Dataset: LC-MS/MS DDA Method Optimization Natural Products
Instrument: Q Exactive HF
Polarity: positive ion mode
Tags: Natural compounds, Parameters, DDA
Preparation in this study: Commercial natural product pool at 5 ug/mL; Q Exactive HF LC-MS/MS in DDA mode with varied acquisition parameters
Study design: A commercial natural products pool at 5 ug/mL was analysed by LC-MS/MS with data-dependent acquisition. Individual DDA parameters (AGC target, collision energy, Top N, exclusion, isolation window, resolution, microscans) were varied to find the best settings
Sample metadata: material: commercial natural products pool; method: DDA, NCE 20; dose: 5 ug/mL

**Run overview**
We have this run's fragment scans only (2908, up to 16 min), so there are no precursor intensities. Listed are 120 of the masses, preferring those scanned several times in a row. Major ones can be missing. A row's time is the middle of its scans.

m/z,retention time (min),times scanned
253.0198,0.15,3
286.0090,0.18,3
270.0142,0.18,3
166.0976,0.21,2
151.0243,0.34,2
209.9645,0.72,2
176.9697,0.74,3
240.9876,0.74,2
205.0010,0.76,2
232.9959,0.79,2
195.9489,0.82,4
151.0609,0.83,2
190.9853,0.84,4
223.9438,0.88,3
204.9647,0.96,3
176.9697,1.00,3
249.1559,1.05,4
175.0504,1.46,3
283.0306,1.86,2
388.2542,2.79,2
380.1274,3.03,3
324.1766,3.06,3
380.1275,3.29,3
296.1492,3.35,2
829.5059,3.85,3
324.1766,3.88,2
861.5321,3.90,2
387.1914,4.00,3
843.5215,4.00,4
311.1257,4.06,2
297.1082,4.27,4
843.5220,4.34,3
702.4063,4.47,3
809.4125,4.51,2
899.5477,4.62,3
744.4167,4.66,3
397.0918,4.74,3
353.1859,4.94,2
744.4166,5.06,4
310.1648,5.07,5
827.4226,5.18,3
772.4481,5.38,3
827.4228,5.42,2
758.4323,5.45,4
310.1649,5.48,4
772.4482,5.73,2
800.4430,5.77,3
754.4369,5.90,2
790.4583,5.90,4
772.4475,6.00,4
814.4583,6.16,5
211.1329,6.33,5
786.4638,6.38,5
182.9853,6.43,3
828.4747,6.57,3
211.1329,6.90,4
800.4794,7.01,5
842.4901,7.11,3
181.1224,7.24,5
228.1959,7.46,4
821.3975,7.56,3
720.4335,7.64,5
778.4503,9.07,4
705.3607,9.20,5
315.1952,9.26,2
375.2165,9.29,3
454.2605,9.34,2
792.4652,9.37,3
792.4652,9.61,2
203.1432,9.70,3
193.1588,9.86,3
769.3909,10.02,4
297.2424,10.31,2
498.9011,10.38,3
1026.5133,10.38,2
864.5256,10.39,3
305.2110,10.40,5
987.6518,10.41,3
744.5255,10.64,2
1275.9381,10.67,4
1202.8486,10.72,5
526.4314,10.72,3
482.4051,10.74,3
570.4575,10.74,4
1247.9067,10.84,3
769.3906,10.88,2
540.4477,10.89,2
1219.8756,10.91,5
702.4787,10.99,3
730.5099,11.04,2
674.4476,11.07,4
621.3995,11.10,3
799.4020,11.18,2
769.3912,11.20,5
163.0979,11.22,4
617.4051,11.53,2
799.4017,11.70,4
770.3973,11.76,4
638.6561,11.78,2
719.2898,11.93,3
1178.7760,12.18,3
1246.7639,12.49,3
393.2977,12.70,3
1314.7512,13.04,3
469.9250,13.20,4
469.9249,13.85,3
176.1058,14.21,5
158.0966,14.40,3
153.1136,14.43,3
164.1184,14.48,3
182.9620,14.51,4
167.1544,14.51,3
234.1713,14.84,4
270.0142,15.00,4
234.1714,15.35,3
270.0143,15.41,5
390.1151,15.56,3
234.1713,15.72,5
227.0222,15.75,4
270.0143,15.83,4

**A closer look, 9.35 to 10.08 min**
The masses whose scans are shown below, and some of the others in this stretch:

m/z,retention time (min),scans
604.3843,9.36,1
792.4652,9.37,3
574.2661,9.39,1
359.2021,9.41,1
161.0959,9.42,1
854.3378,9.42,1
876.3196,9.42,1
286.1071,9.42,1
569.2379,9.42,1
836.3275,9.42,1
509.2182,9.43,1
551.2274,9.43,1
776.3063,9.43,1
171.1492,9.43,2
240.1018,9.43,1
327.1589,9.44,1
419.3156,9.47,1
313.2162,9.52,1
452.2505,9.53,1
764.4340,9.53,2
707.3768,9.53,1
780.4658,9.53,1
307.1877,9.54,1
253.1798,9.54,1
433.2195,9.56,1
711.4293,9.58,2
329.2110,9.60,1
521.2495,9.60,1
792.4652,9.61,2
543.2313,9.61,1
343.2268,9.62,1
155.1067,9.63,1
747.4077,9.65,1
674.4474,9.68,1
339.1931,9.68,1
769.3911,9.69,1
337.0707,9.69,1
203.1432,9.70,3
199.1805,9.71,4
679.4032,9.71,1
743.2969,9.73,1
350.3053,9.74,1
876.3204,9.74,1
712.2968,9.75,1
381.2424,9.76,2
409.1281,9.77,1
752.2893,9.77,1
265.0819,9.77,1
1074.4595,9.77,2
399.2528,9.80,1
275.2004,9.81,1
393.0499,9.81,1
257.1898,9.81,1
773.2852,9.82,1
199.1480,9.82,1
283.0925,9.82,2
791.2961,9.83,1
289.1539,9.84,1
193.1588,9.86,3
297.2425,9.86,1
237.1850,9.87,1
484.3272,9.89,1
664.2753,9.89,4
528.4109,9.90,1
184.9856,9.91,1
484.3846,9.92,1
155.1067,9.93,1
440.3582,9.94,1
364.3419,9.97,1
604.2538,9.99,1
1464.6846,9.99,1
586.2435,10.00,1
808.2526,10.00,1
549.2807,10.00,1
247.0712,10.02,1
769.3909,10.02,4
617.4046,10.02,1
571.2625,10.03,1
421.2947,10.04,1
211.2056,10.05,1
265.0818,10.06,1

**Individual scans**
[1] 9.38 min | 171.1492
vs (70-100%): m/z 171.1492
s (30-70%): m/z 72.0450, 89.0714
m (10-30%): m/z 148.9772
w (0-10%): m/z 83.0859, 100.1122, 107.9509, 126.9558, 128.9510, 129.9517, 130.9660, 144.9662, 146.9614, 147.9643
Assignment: Ion C9H19N2O+, likely [M+H]+ of C9H18N2O; structure open. Confidence 0.95.
Peak assignments: 72.0450 = C3H6NO+; 83.0859 = C6H11+; 89.0714 = C3H9N2O+; 100.1122 = C6H14N+; 171.1492 = C9H19N2O+ (precursor)
Structure candidates for C9H18N2O [M+H]+, most likely first: 3-Cyclohexyl-1,1-dimethylurea, CN(C)C(=O)NC1CCCCC1, p=28%; none of these, p=72%

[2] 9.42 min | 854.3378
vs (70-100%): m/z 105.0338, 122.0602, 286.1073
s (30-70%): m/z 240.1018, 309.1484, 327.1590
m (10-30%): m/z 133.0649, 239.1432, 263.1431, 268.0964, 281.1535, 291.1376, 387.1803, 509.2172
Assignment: Neutral formula C47H51NO14 ([M+H]+); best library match Paclitaxel, SMILES OC(C(=O)OC1CC2(O)C(OC(=O)c3ccccc3)C3C4(OC(C)=O)COC4CC(O)C3(C)C(=O)C(OC(C)=O)C(=C1C)C2(C)C)C(NC(=O)c1ccccc1)c1ccccc1. The isomer Taxol (CC(=O)OC1=C2C(C)C(OC(=O)C(O)C(NC(=O)c3ccccc3)c3ccccc3)CC(O)(C(OC(=O)c3ccccc3)C3C4(OC(C)=O)COC4CC(O)C3(C)C1=O)C2(C)C) fits about as well. Compound class: Lipids and lipid-like molecules > Prenol lipids.
Peak assignments: 105.0338 = C7H5O+; 122.0602 = C7H8NO+; 133.0649 = C9H9O+; 239.1432 = C17H19O+; 240.1018 = C15H14NO2+; 263.1431 = C19H19O+; 268.0964 = C16H14NO3+; 281.1535 = C19H21O2+; 286.1073 = C16H16NO4+; 291.1376 = C20H19O2+; 309.1484 = C20H21O3+; 327.1590 = C20H23O4+; 387.1803 = C22H27O6+; 509.2172 = C29H33O8+

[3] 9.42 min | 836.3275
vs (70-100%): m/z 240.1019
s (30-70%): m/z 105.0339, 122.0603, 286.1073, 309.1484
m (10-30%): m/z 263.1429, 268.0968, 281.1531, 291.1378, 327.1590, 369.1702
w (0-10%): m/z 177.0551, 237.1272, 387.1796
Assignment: Appears at about the same time as scan 2, and the two masses fit one molecule, C47H51NO14, as [M+H]+ there and [M+H-H2O]+ here. So this ion is probably C47H50NO13+.
Peak assignments: 105.0339 = C7H5O+; 122.0603 = C7H8NO+; 237.1272 = C17H17O+; 240.1019 = C15H14NO2+; 263.1429 = C19H19O+; 268.0968 = C16H14NO3+; 281.1531 = C19H21O2+; 286.1073 = C16H16NO4+; 291.1378 = C20H19O2+; 309.1484 = C20H21O3+; 327.1590 = C20H23O4+; 369.1702 = C22H25O5+; 387.1796 = C22H27O6+

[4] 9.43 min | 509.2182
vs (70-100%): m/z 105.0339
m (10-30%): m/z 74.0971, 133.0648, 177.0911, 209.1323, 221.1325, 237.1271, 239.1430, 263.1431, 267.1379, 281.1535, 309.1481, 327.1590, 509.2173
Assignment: The ion is C29H33O8+. Confidence 0.96.
Peak assignments: 105.0339 = C7H5O+; 133.0648 = C9H9O+; 177.0911 = C11H13O2+; 209.1323 = C16H17+; 221.1325 = C17H17+; 237.1271 = C17H17O+; 239.1430 = C17H19O+; 263.1431 = C19H19O+; 267.1379 = C18H19O2+; 281.1535 = C19H21O2+; 309.1481 = C20H21O3+; 327.1590 = C20H23O4+; 509.2173 = C29H33O8+ (precursor)
Structure candidates, most likely first: CC(=O)OC12COC1CC1CC13C(=O)C(O)C1=C(C)C(O)CC(O)(C(OC(=O)c4ccccc4)C23)C1(C)C as [M+H-H2O]+, p=4%; 10-Deacetylbaccatin III, CC(=O)OC12COC1CC(O)C1(C)C(=O)C(O)C3=C(C)C(O)CC(O)(C(OC(=O)c4ccccc4)C21)C3(C)C as [M+H-2H2O]+, p=4%; CC(=O)OC12COC1CC(O)C1(C)C(=O)C(O)C3=C(C)C=CC(O)(C(OC(=O)c4ccccc4)C21)C3(C)C as [M+H-H2O]+, p=3%; none of these, p=89%

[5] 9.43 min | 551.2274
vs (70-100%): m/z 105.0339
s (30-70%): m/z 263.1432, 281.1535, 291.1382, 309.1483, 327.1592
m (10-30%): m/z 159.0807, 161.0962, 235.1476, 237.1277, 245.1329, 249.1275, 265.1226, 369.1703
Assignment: The ion is C31H35O9+. Confidence 0.99.
Peak assignments: 105.0339 = C7H5O+; 159.0807 = C11H11O+; 161.0962 = C11H13O+; 235.1476 = C18H19+; 237.1277 = C17H17O+; 245.1329 = C19H17+; 249.1275 = C18H17O+; 263.1432 = C19H19O+; 265.1226 = C18H17O2+; 281.1535 = C19H21O2+; 291.1382 = C20H19O2+; 309.1483 = C20H21O3+; 327.1592 = C20H23O4+; 369.1703 = C22H25O5+

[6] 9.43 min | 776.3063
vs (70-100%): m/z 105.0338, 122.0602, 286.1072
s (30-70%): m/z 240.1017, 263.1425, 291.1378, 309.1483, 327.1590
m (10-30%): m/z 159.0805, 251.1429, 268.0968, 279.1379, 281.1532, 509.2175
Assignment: Best ion formula, uncertain: C45H46NO11+. Confidence 0.74.
Peak assignments: 105.0338 = C7H5O+; 122.0602 = C7H8NO+; 159.0805 = C11H11O+; 240.1017 = C15H14NO2+; 251.1429 = C18H19O+; 263.1425 = C19H19O+; 268.0968 = C16H14NO3+; 279.1379 = C19H19O2+; 281.1532 = C19H21O2+; 286.1072 = C16H16NO4+; 291.1378 = C20H19O2+; 309.1483 = C20H21O3+; 327.1590 = C20H23O4+; 509.2175 = C29H33O8+
Structure candidates, most likely first: CC(=O)OC1C2=C(C)C(OC(=O)C(O)C(NC(=O)c3ccccc3)c3ccccc3)CC(O)(C(OC(=O)c3ccccc3)c3ccccc3C1OC(C)=O)C2(C)C as [M+H]+, p=14%; C=C1C2=CC(=O)C3(C)C(O)CC4OCC4(OC(C)=O)C3C(OC(=O)c3ccccc3)C(O)(CC1OC(=O)C(O)C(NC(=O)c1ccccc1)c1ccccc1)C2(C)C as [M+H-H2O]+, p=7%; none of these, p=79%

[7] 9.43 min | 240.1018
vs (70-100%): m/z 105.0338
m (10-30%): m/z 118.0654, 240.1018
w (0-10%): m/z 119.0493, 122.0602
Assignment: Ion C15H14NO2+, likely [M+H]+ of C15H13NO2; structure open. Confidence 0.90.
Peak assignments: 105.0338 = C7H5O+; 118.0654 = C8H8N+; 240.1018 = C15H14NO2+ (precursor)

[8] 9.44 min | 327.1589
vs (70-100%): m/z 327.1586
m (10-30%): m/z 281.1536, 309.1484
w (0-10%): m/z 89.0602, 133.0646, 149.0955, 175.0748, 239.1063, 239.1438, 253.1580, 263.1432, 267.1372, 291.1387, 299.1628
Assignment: The ion is C20H23O4+. Confidence 1.00.
Peak assignments: 133.0646 = C9H9O+; 149.0955 = C10H13O+; 175.0748 = C11H11O2+; 239.1063 = C16H15O2+; 239.1438 = C17H19O+; 263.1432 = C19H19O+; 281.1536 = C19H21O2+; 291.1387 = C20H19O2+; 309.1484 = C20H21O3+; 327.1586 = C20H23O4+ (precursor)

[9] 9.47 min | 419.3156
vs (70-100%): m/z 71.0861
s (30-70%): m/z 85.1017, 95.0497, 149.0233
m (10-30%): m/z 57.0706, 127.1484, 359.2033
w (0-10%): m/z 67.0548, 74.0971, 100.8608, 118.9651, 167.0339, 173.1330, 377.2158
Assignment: [M+H]+ of C26H42O4; a weak lead is Diisononyl phthalate, CC(C)CCCCCCOC(=O)c1ccccc1C(=O)OCCCCCCC(C)C or something close to it. Confidence 0.58. Likely class: Benzene and substituted derivatives.
Peak assignments: 57.0706 = C4H9+; 67.0548 = C5H7+; 71.0861 = C5H11+; 85.1017 = C6H13+; 95.0497 = C6H7O+; 127.1484 = C9H19+; 149.0233 = C8H5O3+; 167.0339 = C8H7O4+; 173.1330 = C13H17+

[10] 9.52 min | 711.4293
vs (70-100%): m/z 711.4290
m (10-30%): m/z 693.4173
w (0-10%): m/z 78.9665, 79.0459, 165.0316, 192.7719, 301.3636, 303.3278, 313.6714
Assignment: The ion is C36H64NaO12+. This scan alone may not settle the call.

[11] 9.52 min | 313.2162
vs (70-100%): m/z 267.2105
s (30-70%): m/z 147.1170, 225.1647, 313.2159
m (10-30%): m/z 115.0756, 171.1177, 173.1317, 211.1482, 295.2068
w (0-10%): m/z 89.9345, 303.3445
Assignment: The ion is C21H29O2+. Confidence 1.00. Likely class: Prenol lipids.
Peak assignments: 115.0756 = C6H11O2+; 147.1170 = C11H15+; 171.1177 = C13H15+; 211.1482 = C16H19+; 225.1647 = C17H21+; 267.2105 = C20H27+; 295.2068 = C21H27O+; 313.2159 = C21H29O2+ (precursor)

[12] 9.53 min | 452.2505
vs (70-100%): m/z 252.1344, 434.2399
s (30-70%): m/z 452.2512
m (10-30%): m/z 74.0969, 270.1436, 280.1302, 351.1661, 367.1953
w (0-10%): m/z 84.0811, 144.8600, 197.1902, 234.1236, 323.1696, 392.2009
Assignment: Best ion formula, uncertain: C21H34N5O6+. Confidence 0.81.
Peak assignments: 74.0969 = C4H12N+; 84.0811 = C5H10N+; 197.1902 = C13H25O+; 234.1236 = C12H16N3O2+; 252.1344 = C12H18N3O3+; 280.1302 = C13H18N3O4+; 351.1661 = C16H23N4O5+; 434.2399 = C21H32N5O5+; 452.2512 = C21H34N5O6+ (precursor)

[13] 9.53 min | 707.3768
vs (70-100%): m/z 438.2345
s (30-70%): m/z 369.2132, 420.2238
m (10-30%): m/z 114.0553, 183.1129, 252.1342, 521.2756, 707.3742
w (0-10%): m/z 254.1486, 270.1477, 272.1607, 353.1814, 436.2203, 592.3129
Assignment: Ion C37H51N6O8+, likely [M+H]+ of C37H50N6O8; structure open. Confidence 0.98. Likely class: Peptidomimetics.
Peak assignments: 114.0553 = C5H8NO2+; 183.1129 = C9H15N2O2+; 252.1342 = C12H18N3O3+; 272.1607 = C12H22N3O4+; 353.1814 = C16H25N4O5+; 369.2132 = C17H29N4O5+; 420.2238 = C20H30N5O5+; 436.2203 = C20H30N5O6+; 438.2345 = C20H32N5O6+; 521.2756 = C29H37N4O5+; 592.3129 = C32H42N5O6+; 707.3742 = C37H51N6O8+ (precursor)

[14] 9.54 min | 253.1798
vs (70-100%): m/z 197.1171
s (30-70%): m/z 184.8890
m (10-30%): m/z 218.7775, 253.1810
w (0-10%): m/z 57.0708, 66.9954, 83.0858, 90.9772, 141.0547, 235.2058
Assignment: Best ion formula, uncertain: C15H25O3+. Confidence 0.68.
Peak assignments: 57.0708 = C4H9+; 83.0858 = C6H11+; 141.0547 = C7H9O3+; 197.1171 = C11H17O3+; 253.1810 = C15H25O3+ (precursor)

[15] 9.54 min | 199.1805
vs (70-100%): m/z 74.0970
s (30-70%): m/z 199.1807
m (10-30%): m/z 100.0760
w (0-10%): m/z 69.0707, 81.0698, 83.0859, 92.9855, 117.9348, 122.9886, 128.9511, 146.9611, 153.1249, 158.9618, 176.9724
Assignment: Ion C11H23N2O+, likely [M+H]+ of C11H22N2O; structure open. Confidence 0.98. Likely class: Organic carbonic acids and derivatives.
Peak assignments: 74.0970 = C4H12N+; 100.0760 = C5H10NO+; 199.1807 = C11H23N2O+ (precursor)

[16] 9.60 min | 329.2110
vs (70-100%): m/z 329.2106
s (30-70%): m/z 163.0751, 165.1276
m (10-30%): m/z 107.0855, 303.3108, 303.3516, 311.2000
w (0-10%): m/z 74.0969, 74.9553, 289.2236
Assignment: The ion is C21H29O3+. Confidence 1.00.
Peak assignments: 107.0855 = C8H11+; 163.0751 = C10H11O2+; 165.1276 = C11H17O+; 311.2000 = C21H27O2+; 329.2106 = C21H29O3+ (precursor)
Structure candidates for C21H28O3 [M+H]+, most likely first: CC12CCC3C(CCC4=CC(=O)CCC43C=CC=O)C1CCC2O, p=4%; CC(=O)Cc1cc(O)cc2c1C1CCC3(C)C(O)CCC3C1CC2, p=4%; CC12CCC3c4ccc(OCCC=O)cc4CCC3C1CCC2O, p=3%; none of these, p=89%

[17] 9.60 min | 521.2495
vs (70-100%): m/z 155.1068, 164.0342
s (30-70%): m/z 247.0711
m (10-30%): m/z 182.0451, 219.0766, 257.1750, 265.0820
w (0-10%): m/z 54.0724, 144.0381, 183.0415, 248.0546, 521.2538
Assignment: The ion is C26H37N2O9+. Confidence 0.99. Likely class: Benzene and substituted derivatives.
Peak assignments: 155.1068 = C9H15O2+; 164.0342 = C8H6NO3+; 182.0451 = C8H8NO4+; 219.0766 = C11H11N2O3+; 247.0711 = C12H11N2O4+; 257.1750 = C14H25O4+; 265.0820 = C12H13N2O5+; 521.2538 = C26H37N2O9+ (precursor)

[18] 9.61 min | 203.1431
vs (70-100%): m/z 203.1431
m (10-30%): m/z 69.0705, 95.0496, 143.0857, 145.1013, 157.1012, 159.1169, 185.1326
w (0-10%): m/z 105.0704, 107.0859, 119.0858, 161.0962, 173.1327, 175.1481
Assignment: The ion is C14H19O+. Confidence 1.00.
Peak assignments: 69.0705 = C5H9+; 95.0496 = C6H7O+; 105.0704 = C8H9+; 107.0859 = C8H11+; 119.0858 = C9H11+; 143.0857 = C11H11+; 145.1013 = C11H13+; 157.1012 = C12H13+; 159.1169 = C12H15+; 161.0962 = C11H13O+; 173.1327 = C13H17+; 175.1481 = C13H19+; 185.1326 = C14H17+; 203.1431 = C14H19O+ (precursor)

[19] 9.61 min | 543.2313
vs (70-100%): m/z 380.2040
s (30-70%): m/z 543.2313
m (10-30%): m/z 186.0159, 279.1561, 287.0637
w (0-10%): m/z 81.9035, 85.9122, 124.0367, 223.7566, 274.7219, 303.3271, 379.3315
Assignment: [M+Na]+ of C26H36N2O9: Antimycin A3, CCCCC1C(=O)OC(C)C(NC(=O)c2cccc(NC=O)c2O)C(=O)OC(C)C1OC(=O)CC(C)C, or an isomer much like it. Confidence 0.93. Likely class: Benzene and substituted derivatives.
Peak assignments: 124.0367 = C4H7NNaO2+; 186.0159 = C8H5NNaO3+; 287.0637 = C12H12N2NaO5+; 380.2040 = C18H31NNaO6+; 543.2313 = C26H36N2NaO9+ (precursor)
Structure candidates for C26H36N2O9 [M+Na]+, most likely first: Antimycin A3, CCCCC1C(=O)OC(C)C(NC(=O)c2cccc(NC=O)c2O)C(=O)OC(C)C1OC(=O)CC(C)C, p=37%; Antimycin A3a 2'R-epimer, CCCCC1C(=O)OC(C)C(NC(=O)c2cccc(NC=O)c2O)C(=O)OC(C)C1OC(=O)C(C)CC, p=6%; CCCCOC1C(C)OC(=O)C(NC(=O)c2cccc(NC=O)c2O)C(C)OC(=O)C1CCC1COC1, p=6%; CCCCC1C(=O)OC(C)C(NC(=O)c2ccc(NC=O)c(O)c2)C(=O)OC(C)C1OC(=O)C(C)(C)C, p=4%; none of these, p=47%

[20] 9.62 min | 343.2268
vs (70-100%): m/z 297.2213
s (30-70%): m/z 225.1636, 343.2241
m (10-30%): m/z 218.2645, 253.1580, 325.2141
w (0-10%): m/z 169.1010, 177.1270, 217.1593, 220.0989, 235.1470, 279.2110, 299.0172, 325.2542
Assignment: The ion is C22H31O3+. Confidence 1.00.
Peak assignments: 169.1010 = C13H13+; 177.1270 = C12H17O+; 225.1636 = C17H21+; 253.1580 = C18H21O+; 279.2110 = C21H27+; 297.2213 = C21H29O+; 343.2241 = C22H31O3+ (precursor)

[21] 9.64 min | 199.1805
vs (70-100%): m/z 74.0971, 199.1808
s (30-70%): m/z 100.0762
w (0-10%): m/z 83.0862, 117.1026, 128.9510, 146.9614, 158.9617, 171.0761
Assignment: Ion C11H23N2O+, likely [M+H]+ of C11H22N2O; structure open. Confidence 0.98. Likely class: Organic carbonic acids and derivatives.
Peak assignments: 74.0971 = C4H12N+; 100.0762 = C5H10NO+; 199.1808 = C11H23N2O+ (precursor)

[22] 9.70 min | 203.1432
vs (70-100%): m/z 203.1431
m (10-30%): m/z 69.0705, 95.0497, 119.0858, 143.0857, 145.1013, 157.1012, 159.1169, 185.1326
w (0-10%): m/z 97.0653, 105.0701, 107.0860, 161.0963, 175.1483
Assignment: The ion is C14H19O+. Confidence 1.00.
Peak assignments: 69.0705 = C5H9+; 95.0497 = C6H7O+; 97.0653 = C6H9O+; 105.0701 = C8H9+; 107.0860 = C8H11+; 119.0858 = C9H11+; 143.0857 = C11H11+; 145.1013 = C11H13+; 157.1012 = C12H13+; 159.1169 = C12H15+; 161.0963 = C11H13O+; 175.1483 = C13H19+; 185.1326 = C14H17+; 203.1431 = C14H19O+ (precursor)

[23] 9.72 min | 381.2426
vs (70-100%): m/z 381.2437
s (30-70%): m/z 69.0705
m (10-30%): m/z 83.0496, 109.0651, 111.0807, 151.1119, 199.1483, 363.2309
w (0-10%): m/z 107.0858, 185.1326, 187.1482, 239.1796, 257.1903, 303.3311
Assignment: The ion is C25H33O3+. Confidence 0.99.
Peak assignments: 69.0705 = C5H9+; 83.0496 = C5H7O+; 107.0858 = C8H11+; 109.0651 = C7H9O+; 111.0807 = C7H11O+; 151.1119 = C10H15O+; 185.1326 = C14H17+; 187.1482 = C14H19+; 199.1483 = C15H19+; 239.1796 = C18H23+; 257.1903 = C18H25O+; 381.2437 = C25H33O3+ (precursor)

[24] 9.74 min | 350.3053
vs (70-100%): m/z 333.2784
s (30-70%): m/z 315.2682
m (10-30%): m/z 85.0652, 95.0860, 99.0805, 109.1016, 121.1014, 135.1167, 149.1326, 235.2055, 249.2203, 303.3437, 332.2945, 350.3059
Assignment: The ion is C22H40NO2+. Confidence 0.99.
Peak assignments: 85.0652 = C5H9O+; 95.0860 = C7H11+; 99.0805 = C6H11O+; 109.1016 = C8H13+; 121.1014 = C9H13+; 135.1167 = C10H15+; 149.1326 = C11H17+; 235.2055 = C16H27O+; 315.2682 = C22H35O+; 332.2945 = C22H38NO+; 333.2784 = C22H37O2+; 350.3059 = C22H40NO2+ (precursor)

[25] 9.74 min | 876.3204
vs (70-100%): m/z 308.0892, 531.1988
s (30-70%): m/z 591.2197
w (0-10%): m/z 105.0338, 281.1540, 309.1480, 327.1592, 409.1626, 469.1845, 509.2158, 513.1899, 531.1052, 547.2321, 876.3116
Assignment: Formula C47H51NO14, ion [M+Na]+. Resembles Paclitaxel (CC(=O)OC1C(=O)C2(C)C(O)CC3OCC3(OC(C)=O)C2C(OC(=O)c2ccccc2)C2(O)CC(OC(=O)C(O)C(NC(=O)c3ccccc3)c3ccccc3)C(C)=C1C2(C)C) but not peak for peak; possibly an isomer. Ambiguous: Taxol (CC(=O)OC1=C2C(C)C(OC(=O)C(O)C(NC(=O)c3ccccc3)c3ccccc3)CC(O)(C(OC(=O)c3ccccc3)C3C4(OC(C)=O)COC4CC(O)C3(C)C1=O)C2(C)C) fits too. Class: Prenol lipids.
Peak assignments: 105.0338 = C7H5O+; 308.0892 = C16H15NNaO4+; 309.1480 = C20H21O3+; 327.1592 = C20H23O4+; 409.1626 = C22H26NaO6+; 469.1845 = C24H30NaO8+; 509.2158 = C27H34NaO8+; 531.1988 = C29H32NaO8+; 591.2197 = C31H36NaO10+; 876.3116 = C47H51NNaO14+ (precursor)

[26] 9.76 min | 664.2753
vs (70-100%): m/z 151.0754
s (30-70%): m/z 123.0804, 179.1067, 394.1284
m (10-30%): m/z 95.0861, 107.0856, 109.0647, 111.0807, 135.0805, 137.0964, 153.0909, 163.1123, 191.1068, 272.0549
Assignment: The ion is C36H42NO11+. Confidence 0.91.
Peak assignments: 95.0861 = C7H11+; 107.0856 = C8H11+; 109.0647 = C7H9O+; 111.0807 = C7H11O+; 123.0804 = C8H11O+; 135.0805 = C9H11O+; 137.0964 = C9H13O+; 151.0754 = C9H11O2+; 153.0909 = C9H13O2+; 163.1123 = C11H15O+; 179.1067 = C11H15O2+; 191.1068 = C12H15O2+; 272.0549 = C14H10NO5+; 394.1284 = C22H20NO6+

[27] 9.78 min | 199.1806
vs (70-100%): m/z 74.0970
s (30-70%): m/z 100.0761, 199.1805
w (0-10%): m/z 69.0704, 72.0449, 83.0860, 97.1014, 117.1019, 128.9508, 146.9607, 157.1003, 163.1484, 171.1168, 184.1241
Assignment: Ion C11H23N2O+, likely [M+H]+ of C11H22N2O; structure open. Confidence 0.94. Likely class: Organic carbonic acids and derivatives.
Peak assignments: 69.0704 = C5H9+; 74.0970 = C4H12N+; 83.0860 = C6H11+; 100.0761 = C5H10NO+; 199.1805 = C11H23N2O+ (precursor)
Structure candidates for C11H22N2O [M+H]+, most likely first: 3-cyclohexyl-1,1-diethylurea, CCN(CC)C(=O)NC1CCCCC1, p=20%; none of these, p=80%

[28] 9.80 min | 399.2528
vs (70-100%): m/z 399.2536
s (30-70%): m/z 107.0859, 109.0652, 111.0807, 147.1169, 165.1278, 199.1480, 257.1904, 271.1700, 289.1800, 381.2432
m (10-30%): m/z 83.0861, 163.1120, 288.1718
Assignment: The ion is C25H35O4+. Confidence 0.99.
Peak assignments: 83.0861 = C6H11+; 107.0859 = C8H11+; 109.0652 = C7H9O+; 111.0807 = C7H11O+; 147.1169 = C11H15+; 163.1120 = C11H15O+; 165.1278 = C11H17O+; 199.1480 = C15H19+; 257.1904 = C18H25O+; 271.1700 = C18H23O2+; 288.1718 = C18H24O3+•; 289.1800 = C18H25O3+; 381.2432 = C25H33O3+; 399.2536 = C25H35O4+ (precursor)

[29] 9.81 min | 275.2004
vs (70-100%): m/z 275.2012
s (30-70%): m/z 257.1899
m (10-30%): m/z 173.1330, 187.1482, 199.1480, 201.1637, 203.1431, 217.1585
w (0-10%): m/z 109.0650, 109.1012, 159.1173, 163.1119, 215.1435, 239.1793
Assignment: The ion is C18H27O2+. Confidence 1.00.
Peak assignments: 109.0650 = C7H9O+; 109.1012 = C8H13+; 159.1173 = C12H15+; 163.1119 = C11H15O+; 173.1330 = C13H17+; 187.1482 = C14H19+; 199.1480 = C15H19+; 201.1637 = C15H21+; 203.1431 = C14H19O+; 215.1435 = C15H19O+; 217.1585 = C15H21O+; 239.1793 = C18H23+; 257.1899 = C18H25O+; 275.2012 = C18H27O2+ (precursor)

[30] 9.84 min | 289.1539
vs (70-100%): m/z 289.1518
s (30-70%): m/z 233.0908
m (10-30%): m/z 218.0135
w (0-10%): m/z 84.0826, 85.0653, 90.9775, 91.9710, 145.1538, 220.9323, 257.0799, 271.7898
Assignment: Neutral losses: C4H8 to 233.0908. Fragments with one fitting formula: 85.0653 C5H9O+. No confident formula. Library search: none.

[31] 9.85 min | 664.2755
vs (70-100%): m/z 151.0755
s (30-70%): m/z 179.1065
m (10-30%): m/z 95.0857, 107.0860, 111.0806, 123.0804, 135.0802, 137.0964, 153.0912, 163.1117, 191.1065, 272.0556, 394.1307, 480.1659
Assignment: The ion is C36H42NO11+. Confidence 0.91.
Peak assignments: 95.0857 = C7H11+; 107.0860 = C8H11+; 111.0806 = C7H11O+; 123.0804 = C8H11O+; 135.0802 = C9H11O+; 137.0964 = C9H13O+; 151.0755 = C9H11O2+; 153.0912 = C9H13O2+; 163.1117 = C11H15O+; 179.1065 = C11H15O2+; 191.1065 = C12H15O2+; 272.0556 = C14H10NO5+; 480.1659 = C26H26NO8+

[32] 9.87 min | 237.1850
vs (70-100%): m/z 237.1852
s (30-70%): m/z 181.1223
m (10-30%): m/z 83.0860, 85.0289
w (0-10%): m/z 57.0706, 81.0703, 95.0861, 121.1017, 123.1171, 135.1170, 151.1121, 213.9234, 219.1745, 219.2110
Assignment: The ion is C15H25O2+. Confidence 1.00.
Peak assignments: 57.0706 = C4H9+; 81.0703 = C6H9+; 83.0860 = C6H11+; 85.0289 = C4H5O2+; 95.0861 = C7H11+; 121.1017 = C9H13+; 123.1171 = C9H15+; 135.1170 = C10H15+; 151.1121 = C10H15O+; 181.1223 = C11H17O2+; 219.1745 = C15H23O+; 237.1852 = C15H25O2+ (precursor)

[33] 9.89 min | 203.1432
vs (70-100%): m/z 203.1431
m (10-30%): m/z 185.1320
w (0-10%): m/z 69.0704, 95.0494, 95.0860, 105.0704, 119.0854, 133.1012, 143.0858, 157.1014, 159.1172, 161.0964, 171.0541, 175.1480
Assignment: The ion is C14H19O+. Confidence 1.00.
Peak assignments: 69.0704 = C5H9+; 95.0494 = C6H7O+; 95.0860 = C7H11+; 105.0704 = C8H9+; 119.0854 = C9H11+; 133.1012 = C10H13+; 143.0858 = C11H11+; 157.1014 = C12H13+; 159.1172 = C12H15+; 161.0964 = C11H13O+; 175.1480 = C13H19+; 185.1320 = C14H17+; 203.1431 = C14H19O+ (precursor)

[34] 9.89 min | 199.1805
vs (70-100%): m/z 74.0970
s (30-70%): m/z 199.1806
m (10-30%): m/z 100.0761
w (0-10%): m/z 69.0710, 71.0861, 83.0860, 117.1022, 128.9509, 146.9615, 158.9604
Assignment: Ion C11H23N2O+, likely [M+H]+ of C11H22N2O; structure open. Confidence 0.97. Likely class: Organic carbonic acids and derivatives.
Peak assignments: 74.0970 = C4H12N+; 83.0860 = C6H11+; 100.0761 = C5H10NO+; 199.1806 = C11H23N2O+ (precursor)

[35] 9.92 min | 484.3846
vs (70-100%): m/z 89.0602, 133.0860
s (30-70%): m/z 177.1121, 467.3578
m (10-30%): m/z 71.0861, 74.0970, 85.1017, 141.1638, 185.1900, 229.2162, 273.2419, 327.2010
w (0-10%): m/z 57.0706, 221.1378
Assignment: The ion is C24H54NO8+. Confidence 1.00. Likely class: Organooxygen compounds.
Peak assignments: 57.0706 = C4H9+; 71.0861 = C5H11+; 85.1017 = C6H13+; 89.0602 = C4H9O2+; 133.0860 = C6H13O3+; 141.1638 = C10H21+; 177.1121 = C8H17O4+; 185.1900 = C12H25O+; 221.1378 = C10H21O5+; 229.2162 = C14H29O2+; 327.2010 = C14H31O8+; 467.3578 = C24H51O8+

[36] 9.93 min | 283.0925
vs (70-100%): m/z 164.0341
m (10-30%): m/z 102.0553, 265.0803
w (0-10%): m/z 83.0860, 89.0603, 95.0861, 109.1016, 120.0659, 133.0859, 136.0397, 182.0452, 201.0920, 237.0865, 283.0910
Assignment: [M+H]+ of C12H14N2O6; a weak lead is N-(3-formamido-2-hydroxybenzoyl)-l-threonine, CC(O)C(NC(=O)c1cccc(NC=O)c1O)C(=O)O or something close to it. Confidence 0.50. Likely class: Benzene and substituted derivatives.
Peak assignments: 89.0603 = C4H9O2+; 95.0861 = C7H11+; 102.0553 = C4H8NO2+; 120.0659 = C4H10NO3+; 136.0397 = C7H6NO2+; 164.0341 = C8H6NO3+; 182.0452 = C8H8NO4+; 237.0865 = C11H13N2O4+; 283.0910 = C12H15N2O6+ (precursor)
Structure candidates for C12H14N2O6 [M+H]+, most likely first: N-(3-formamido-2-hydroxybenzoyl)-l-threonine, CC(O)C(NC(=O)c1cccc(NC=O)c1O)C(=O)O, p=29%; COC(=O)C(CO)NC(=O)c1cccc(NC=O)c1O, p=11%; CC(OC(=O)c1cccc(NC=O)c1O)C(N)C(=O)O (in silico), p=4%; none of these, p=56%

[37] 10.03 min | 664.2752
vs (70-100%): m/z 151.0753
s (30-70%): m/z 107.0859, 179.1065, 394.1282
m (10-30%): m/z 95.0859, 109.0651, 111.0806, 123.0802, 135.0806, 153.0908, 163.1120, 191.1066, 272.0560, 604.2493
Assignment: The ion is C36H42NO11+. Confidence 0.91.
Peak assignments: 95.0859 = C7H11+; 107.0859 = C8H11+; 109.0651 = C7H9O+; 111.0806 = C7H11O+; 123.0802 = C8H11O+; 135.0806 = C9H11O+; 151.0753 = C9H11O2+; 153.0908 = C9H13O2+; 163.1120 = C11H15O+; 179.1065 = C11H15O2+; 191.1066 = C12H15O2+; 272.0560 = C14H10NO5+; 394.1282 = C22H20NO6+

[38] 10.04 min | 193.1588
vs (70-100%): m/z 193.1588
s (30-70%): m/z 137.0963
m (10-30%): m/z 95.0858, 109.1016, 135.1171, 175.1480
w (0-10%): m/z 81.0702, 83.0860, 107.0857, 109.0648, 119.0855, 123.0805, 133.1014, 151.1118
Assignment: The ion is C13H21O+. Confidence 1.00.
Peak assignments: 81.0702 = C6H9+; 83.0860 = C6H11+; 95.0858 = C7H11+; 107.0857 = C8H11+; 109.0648 = C7H9O+; 109.1016 = C8H13+; 119.0855 = C9H11+; 123.0805 = C8H11O+; 133.1014 = C10H13+; 135.1171 = C10H15+; 137.0963 = C9H13O+; 151.1118 = C10H15O+; 175.1480 = C13H19+; 193.1588 = C13H21O+ (precursor)

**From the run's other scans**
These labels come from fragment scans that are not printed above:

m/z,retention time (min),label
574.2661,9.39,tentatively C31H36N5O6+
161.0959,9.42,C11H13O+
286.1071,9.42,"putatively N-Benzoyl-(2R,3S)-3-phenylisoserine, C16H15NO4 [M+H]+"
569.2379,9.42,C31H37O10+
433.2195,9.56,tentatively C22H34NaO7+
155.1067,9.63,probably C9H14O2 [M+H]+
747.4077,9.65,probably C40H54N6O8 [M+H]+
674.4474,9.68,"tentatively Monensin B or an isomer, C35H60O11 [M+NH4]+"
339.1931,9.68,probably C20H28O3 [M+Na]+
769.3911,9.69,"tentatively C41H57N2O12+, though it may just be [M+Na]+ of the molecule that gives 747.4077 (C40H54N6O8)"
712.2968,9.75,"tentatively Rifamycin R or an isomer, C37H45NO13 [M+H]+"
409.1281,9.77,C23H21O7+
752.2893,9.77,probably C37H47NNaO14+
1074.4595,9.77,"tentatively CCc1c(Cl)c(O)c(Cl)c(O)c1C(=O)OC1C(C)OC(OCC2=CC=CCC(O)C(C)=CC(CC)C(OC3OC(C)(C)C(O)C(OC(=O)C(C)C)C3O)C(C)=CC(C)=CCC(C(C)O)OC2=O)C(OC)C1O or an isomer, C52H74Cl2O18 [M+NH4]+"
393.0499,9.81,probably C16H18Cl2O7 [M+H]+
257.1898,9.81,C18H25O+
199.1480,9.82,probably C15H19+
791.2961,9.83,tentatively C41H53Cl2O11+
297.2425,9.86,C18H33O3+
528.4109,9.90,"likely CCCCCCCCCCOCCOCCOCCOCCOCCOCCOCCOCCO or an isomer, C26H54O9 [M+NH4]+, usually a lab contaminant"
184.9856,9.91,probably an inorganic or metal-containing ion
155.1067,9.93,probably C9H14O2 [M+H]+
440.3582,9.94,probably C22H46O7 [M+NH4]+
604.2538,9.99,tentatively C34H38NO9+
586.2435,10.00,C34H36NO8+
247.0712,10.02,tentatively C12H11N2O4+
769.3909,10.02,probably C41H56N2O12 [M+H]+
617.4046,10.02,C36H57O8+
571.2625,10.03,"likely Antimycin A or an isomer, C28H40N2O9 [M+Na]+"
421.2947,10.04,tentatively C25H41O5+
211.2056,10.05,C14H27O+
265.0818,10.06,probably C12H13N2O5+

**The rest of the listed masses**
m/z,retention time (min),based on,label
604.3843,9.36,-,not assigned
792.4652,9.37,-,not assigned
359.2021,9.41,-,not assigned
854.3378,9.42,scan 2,"putatively Paclitaxel or an isomer, C47H51NO14 [M+H]+"
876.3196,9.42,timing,probably [M+Na]+ of the molecule that gives 854.3378 (putatively Paclitaxel or an isomer)
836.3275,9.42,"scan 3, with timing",probably [M+H-H2O]+ of the molecule that gives 854.3378 (putatively Paclitaxel or an isomer)
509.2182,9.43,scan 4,C29H33O8+
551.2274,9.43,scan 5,C31H35O9+
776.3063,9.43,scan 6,tentatively C45H46NO11+
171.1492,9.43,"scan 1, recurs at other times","probably C9H18N2O [M+H]+ (perhaps background, or a peak's tail)"
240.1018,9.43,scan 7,probably C15H13NO2 [M+H]+
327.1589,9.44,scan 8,C20H23O4+
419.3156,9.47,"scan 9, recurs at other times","tentatively Diisononyl phthalate or an isomer, C26H42O4 [M+H]+, usually a lab contaminant (perhaps background, or a peak's tail)"
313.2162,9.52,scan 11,C21H29O2+
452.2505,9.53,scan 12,tentatively C21H34N5O6+
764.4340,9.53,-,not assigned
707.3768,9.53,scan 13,probably C37H50N6O8 [M+H]+
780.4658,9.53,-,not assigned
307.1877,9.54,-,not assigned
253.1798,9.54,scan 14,tentatively C15H25O3+
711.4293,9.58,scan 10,probably C36H64NaO12+
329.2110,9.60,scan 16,C21H29O3+
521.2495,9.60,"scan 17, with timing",probably [M+H]+ of the molecule that gives 543.2313 (Antimycin A3 or an isomer)
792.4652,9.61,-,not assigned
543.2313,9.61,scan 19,"Antimycin A3 or an isomer, C26H36N2O9 [M+Na]+"
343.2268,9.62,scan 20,C22H31O3+
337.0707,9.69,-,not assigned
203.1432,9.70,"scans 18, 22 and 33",C14H19O+
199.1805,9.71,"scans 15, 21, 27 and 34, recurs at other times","probably C11H22N2O [M+H]+ (perhaps background, or a peak's tail)"
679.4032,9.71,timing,probably [M+Na]+ of the molecule that gives 674.4474 (tentatively Monensin B or an isomer)
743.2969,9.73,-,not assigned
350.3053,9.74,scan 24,C22H40NO2+
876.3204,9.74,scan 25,"tentatively Paclitaxel or an isomer, C47H51NO14 [M+Na]+"
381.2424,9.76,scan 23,C25H33O3+
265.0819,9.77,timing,probably [M+H-H2O]+ of the molecule that gives 283.0925 (tentatively N-(3-formamido-2-hydroxybenzoyl)-l-threonine or an isomer)
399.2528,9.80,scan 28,C25H35O4+
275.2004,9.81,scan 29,C18H27O2+
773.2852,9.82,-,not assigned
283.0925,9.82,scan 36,"tentatively N-(3-formamido-2-hydroxybenzoyl)-l-threonine or an isomer, C12H14N2O6 [M+H]+"
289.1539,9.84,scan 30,not assigned
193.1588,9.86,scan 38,C13H21O+
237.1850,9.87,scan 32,C15H25O2+
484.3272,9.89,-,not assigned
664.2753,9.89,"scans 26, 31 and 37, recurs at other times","C36H42NO11+ (perhaps background, or a peak's tail)"
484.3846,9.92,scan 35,C24H54NO8+
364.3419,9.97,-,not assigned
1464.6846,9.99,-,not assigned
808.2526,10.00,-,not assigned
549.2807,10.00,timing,probably [M+H]+ of the molecule that gives 571.2625 (likely Antimycin A or an isomer)

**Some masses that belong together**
- At 9.42 min, 3 masses probably come from one molecule, putatively Paclitaxel or an isomer (C47H51NO14): 854.3378 [M+H]+, 876.3196 [M+Na]+ and 836.3275 [M+H-H2O]+.
- At 9.61 min, 2 masses probably come from one molecule, Antimycin A3 or an isomer (C26H36N2O9): 543.2313 [M+Na]+ and 521.2495 [M+H]+.
- At 9.68 min, 2 masses probably come from one molecule, tentatively Monensin B or an isomer (C35H60O11): 674.4474 [M+NH4]+ and 679.4032 [M+Na]+.
- At 9.82 min, 2 masses probably come from one molecule, tentatively N-(3-formamido-2-hydroxybenzoyl)-l-threonine or an isomer (C12H14N2O6): 283.0925 [M+H]+ and 265.0819 [M+H-H2O]+.
- At 10.03 min, 2 masses probably come from one molecule, likely Antimycin A or an isomer (C28H40N2O9): 571.2625 [M+Na]+ and 549.2807 [M+H]+.